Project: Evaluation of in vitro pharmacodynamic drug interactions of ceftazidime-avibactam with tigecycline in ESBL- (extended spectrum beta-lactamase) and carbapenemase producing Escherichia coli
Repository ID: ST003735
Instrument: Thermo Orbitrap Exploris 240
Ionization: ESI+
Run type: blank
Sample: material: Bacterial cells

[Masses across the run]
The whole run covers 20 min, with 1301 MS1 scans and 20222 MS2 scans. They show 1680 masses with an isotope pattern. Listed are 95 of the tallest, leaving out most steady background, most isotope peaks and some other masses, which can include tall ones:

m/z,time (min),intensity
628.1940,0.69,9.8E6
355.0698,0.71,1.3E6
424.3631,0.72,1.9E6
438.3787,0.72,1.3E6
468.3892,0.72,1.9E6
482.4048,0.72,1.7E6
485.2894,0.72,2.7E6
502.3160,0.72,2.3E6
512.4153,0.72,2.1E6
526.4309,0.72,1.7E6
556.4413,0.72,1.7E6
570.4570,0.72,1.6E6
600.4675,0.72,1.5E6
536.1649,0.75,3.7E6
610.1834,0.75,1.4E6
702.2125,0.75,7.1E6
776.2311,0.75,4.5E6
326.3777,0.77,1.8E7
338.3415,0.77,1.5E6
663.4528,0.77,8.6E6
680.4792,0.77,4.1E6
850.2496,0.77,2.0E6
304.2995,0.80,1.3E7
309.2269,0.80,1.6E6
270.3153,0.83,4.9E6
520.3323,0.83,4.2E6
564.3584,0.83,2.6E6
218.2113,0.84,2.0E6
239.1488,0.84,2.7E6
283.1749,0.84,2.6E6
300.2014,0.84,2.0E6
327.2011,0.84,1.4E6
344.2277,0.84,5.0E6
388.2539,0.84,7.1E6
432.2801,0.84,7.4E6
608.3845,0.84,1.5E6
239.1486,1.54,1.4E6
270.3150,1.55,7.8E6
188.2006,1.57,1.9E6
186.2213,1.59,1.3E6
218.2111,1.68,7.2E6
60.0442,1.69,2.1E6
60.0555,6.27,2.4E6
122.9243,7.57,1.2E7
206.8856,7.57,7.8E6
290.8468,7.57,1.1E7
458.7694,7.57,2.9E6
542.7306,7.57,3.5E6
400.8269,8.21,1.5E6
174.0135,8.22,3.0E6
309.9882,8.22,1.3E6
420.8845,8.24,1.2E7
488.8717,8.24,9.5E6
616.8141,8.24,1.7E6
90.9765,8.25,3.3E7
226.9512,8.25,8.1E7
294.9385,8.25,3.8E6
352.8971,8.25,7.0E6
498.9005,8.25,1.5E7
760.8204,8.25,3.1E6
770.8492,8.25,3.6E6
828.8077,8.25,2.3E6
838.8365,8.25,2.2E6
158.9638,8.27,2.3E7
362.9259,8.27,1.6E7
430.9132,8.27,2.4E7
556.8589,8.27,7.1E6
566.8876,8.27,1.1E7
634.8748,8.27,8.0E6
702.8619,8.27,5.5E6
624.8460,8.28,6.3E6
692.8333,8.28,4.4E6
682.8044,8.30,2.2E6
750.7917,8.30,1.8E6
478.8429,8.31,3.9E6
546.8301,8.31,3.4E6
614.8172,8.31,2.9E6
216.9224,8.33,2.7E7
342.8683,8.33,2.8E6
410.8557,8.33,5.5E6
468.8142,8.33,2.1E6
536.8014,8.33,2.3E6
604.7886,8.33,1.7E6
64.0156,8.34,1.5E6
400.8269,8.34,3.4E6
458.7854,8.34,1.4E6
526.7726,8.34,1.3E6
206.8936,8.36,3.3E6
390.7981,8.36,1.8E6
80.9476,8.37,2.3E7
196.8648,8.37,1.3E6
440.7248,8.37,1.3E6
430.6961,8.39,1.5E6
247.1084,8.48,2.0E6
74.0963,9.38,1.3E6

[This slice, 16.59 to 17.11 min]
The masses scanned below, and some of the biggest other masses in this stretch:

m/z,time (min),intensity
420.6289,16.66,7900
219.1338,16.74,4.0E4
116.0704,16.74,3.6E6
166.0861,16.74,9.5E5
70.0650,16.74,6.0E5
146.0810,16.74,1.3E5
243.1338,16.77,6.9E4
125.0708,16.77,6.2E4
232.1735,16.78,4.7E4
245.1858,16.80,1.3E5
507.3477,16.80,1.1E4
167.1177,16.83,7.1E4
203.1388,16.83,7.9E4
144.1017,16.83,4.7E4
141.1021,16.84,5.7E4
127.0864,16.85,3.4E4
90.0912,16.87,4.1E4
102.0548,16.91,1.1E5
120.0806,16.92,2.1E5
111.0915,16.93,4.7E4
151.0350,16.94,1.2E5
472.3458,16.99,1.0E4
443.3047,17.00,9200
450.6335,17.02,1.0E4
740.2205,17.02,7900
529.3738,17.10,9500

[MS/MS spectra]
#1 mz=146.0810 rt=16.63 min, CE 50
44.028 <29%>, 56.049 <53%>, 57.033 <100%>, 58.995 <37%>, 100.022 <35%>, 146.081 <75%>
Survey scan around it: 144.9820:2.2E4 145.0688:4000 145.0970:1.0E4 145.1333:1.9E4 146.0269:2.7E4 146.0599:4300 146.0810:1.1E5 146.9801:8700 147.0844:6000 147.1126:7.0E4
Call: Composition C6H12NO3+; not identified further.

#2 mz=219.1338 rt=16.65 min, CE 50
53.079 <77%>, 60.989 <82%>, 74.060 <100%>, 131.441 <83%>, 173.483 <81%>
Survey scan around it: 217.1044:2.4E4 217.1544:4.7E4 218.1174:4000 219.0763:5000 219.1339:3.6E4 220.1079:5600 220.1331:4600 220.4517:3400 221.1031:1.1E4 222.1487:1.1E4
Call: Composition C9H19N2O4+; not identified further. A better scan would help confirm this. Some main peaks are unassigned, so the spectrum may be mixed.

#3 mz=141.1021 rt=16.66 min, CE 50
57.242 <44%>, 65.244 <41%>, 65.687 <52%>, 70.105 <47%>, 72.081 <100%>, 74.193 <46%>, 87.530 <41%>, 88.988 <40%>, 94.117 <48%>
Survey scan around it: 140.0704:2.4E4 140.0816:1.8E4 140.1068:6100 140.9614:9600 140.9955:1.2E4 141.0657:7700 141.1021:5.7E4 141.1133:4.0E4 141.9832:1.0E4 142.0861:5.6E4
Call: Composition C7H13N2O+; not identified further. Some main peaks are unassigned, so the spectrum may be mixed. The spectrum may be mixed.

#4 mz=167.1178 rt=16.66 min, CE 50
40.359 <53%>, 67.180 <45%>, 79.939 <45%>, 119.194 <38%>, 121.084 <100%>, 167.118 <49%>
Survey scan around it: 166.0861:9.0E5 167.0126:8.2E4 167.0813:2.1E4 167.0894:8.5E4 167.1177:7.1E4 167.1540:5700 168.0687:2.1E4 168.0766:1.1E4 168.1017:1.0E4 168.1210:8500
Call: Ion formula probably C9H15N2O+. A better scan would help confirm this. Some main peaks are unassigned, so the spectrum may be mixed. The spectrum may be mixed.

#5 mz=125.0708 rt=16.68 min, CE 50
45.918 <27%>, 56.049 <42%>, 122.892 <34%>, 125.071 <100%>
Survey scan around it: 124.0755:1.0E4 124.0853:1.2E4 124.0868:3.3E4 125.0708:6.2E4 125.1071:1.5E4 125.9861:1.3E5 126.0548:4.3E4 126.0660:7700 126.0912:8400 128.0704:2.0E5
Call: Ion formula probably C6H9N2O+.

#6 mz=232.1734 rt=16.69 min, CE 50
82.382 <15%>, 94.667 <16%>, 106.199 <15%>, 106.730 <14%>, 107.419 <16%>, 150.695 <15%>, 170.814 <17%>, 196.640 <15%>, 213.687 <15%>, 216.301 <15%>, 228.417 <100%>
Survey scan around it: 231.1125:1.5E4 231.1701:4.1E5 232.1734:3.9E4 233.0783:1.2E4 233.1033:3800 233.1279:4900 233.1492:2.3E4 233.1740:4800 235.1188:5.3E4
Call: Composition C11H23N2O3+; not identified further. The selected precursor is its M+1 isotope peak.

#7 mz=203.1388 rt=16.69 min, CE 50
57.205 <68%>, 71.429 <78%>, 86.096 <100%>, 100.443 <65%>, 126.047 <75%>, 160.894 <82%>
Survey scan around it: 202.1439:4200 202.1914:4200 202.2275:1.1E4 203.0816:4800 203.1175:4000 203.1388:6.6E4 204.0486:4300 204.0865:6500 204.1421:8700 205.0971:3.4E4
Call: Ion formula probably C9H19N2O3+. Some main peaks are unassigned, so the spectrum may be mixed.

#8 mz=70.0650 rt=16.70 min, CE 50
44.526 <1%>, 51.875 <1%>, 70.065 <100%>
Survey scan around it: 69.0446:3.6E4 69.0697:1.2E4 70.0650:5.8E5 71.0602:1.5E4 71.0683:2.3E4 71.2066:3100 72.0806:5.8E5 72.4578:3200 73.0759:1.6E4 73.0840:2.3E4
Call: Composition C4H8N+; not identified further. A better scan would help confirm this.

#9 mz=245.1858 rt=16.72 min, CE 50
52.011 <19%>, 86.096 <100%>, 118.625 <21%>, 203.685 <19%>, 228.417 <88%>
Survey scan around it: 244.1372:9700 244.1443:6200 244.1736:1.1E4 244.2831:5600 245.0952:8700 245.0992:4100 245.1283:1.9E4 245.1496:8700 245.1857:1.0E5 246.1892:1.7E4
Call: Composition C12H25N2O3+; not identified further. A better scan would help confirm this. Some main peaks are unassigned, so the spectrum may be mixed.

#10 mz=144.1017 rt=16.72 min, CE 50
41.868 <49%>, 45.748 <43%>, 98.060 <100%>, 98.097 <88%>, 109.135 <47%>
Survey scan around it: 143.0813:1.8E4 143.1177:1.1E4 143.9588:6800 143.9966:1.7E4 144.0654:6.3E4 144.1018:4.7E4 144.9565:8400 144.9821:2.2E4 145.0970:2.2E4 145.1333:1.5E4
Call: Precursor loses CH2O2 to 98.097, C2H6O to 98.060. Composition C7H14NO2+; not identified further. The spectrum may be mixed.

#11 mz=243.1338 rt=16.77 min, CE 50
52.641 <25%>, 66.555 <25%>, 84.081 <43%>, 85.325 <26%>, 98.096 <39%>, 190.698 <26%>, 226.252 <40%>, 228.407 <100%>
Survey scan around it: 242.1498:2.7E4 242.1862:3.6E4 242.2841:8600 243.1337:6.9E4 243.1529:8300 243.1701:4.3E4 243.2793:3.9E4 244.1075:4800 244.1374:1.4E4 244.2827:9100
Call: Composition C11H19N2O4+; not identified further. A better scan would help confirm this. Some main peaks are unassigned, so the spectrum may be mixed. The spectrum may be mixed.

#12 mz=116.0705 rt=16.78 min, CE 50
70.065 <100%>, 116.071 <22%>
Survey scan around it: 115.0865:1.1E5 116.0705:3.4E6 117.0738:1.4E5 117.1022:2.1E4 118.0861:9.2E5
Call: Precursor loses CH2O2 to 70.065. Composition C5H10NO2+; not identified further. Another ion of the same compound would help confirm this.

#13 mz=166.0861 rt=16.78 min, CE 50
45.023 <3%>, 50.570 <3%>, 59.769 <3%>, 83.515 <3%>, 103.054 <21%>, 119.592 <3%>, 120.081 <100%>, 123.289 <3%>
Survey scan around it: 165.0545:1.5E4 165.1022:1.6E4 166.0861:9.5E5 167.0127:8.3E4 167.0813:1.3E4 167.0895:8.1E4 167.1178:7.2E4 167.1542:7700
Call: Precursor loses CH2O2 to 120.081. C9H12NO2+; most likely C9H11NO2 as [M+H]+. No structure assigned.
Possible structures for C9H11NO2 [M+H]+ (probability):
- Phenylalanine, NC(Cc1ccccc1)C(=O)O 0.26
- none of these 0.74

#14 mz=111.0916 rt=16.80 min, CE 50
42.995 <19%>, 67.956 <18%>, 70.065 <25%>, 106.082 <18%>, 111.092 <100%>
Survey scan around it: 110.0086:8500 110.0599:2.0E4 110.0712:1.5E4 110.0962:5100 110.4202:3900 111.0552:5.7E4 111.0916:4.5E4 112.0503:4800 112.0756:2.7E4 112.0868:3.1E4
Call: Composition C6H11N2+; not identified further. The spectrum may be mixed.

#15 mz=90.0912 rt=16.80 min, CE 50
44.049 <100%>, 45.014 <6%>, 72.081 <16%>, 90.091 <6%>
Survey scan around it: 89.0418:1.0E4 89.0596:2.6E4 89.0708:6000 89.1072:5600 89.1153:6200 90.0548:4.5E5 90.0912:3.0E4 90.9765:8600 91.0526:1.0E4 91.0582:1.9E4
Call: Precursor loses C2H6O to 44.049. C4H12NO+; most likely C4H11NO as [M+H]+. No structure assigned. The spectrum may be mixed.
Possible structures for C4H11NO [M+H]+ (probability):
- Dimethylethanolamine, CN(C)CCO 0.30
- 2-(ethylamino)ethanol, CCNCCO 0.06
- none of these 0.64

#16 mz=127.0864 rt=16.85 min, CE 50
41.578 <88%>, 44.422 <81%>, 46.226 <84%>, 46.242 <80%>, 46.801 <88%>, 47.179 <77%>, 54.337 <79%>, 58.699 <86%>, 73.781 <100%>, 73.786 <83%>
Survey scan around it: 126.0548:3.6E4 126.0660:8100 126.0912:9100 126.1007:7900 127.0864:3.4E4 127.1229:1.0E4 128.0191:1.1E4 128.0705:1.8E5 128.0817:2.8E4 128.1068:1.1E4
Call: Ion formula probably C6H11N2O+. Another ion of the same compound would help confirm this. Some main peaks are unassigned, so the spectrum may be mixed.

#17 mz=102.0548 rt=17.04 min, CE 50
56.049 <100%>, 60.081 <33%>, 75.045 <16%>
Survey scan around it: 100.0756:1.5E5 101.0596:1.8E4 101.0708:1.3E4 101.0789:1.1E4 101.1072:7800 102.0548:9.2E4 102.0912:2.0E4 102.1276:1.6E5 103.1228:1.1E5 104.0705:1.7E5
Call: Composition C4H8NO2+; not identified further. Possibly formed in the source.

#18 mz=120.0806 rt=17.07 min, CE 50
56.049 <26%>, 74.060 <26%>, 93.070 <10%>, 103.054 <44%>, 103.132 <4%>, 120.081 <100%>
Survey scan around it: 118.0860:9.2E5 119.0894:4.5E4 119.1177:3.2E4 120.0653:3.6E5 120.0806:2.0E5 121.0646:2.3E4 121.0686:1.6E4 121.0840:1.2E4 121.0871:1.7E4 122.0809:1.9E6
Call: Composition C8H10N+; not identified further. Possibly formed in the source.

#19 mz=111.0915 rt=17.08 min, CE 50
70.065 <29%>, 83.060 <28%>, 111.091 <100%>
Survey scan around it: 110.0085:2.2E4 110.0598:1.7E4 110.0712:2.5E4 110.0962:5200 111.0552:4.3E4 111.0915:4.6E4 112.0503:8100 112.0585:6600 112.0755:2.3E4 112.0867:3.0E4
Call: Composition C6H11N2+; not identified further.

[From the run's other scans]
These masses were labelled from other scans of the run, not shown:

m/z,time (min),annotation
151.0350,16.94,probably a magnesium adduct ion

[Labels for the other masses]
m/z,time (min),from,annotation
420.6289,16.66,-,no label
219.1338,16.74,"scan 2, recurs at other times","probably C9H19N2O4+ (the spectrum may be mixed) (perhaps background, or a peak's tail)"
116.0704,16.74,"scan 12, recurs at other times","probably C5H10NO2+ (perhaps background, or a peak's tail)"
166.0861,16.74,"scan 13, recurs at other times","probably C9H11NO2 [M+H]+ (perhaps background, or a peak's tail)"
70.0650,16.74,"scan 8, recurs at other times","probably C4H8N+ (perhaps background, or a peak's tail)"
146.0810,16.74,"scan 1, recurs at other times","C6H12NO3+ (perhaps background, or a peak's tail)"
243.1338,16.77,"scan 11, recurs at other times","probably C11H19N2O4+ (the spectrum may be mixed) (perhaps background, or a peak's tail)"
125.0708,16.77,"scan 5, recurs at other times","tentatively C6H9N2O+ (perhaps background, or a peak's tail)"
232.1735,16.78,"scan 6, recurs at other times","perhaps an isotope peak of C11H23N2O3+ (perhaps background, or a peak's tail)"
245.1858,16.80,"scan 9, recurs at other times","probably C12H25N2O3+ (the spectrum may be mixed) (perhaps background, or a peak's tail)"
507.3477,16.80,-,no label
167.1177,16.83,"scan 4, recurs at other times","tentatively C9H15N2O+ (the spectrum may be mixed) (perhaps background, or a peak's tail)"
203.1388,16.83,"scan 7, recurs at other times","tentatively C9H19N2O3+ (the spectrum may be mixed) (perhaps background, or a peak's tail)"
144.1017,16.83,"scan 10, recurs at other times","C7H14NO2+ (the spectrum may be mixed) (perhaps background, or a peak's tail)"
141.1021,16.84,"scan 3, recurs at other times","probably C7H13N2O+ (the spectrum may be mixed) (perhaps background, or a peak's tail)"
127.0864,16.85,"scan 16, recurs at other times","tentatively C6H11N2O+ (the spectrum may be mixed) (perhaps background, or a peak's tail)"
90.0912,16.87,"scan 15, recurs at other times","probably C4H11NO [M+H]+ (the spectrum may be mixed) (perhaps background, or a peak's tail)"
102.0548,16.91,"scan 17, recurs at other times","C4H8NO2+ (perhaps background, or a peak's tail)"
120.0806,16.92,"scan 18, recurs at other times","C8H10N+ (perhaps background, or a peak's tail)"
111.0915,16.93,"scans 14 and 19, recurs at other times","probably C6H11N2+ (the spectrum may be mixed) (perhaps background, or a peak's tail)"
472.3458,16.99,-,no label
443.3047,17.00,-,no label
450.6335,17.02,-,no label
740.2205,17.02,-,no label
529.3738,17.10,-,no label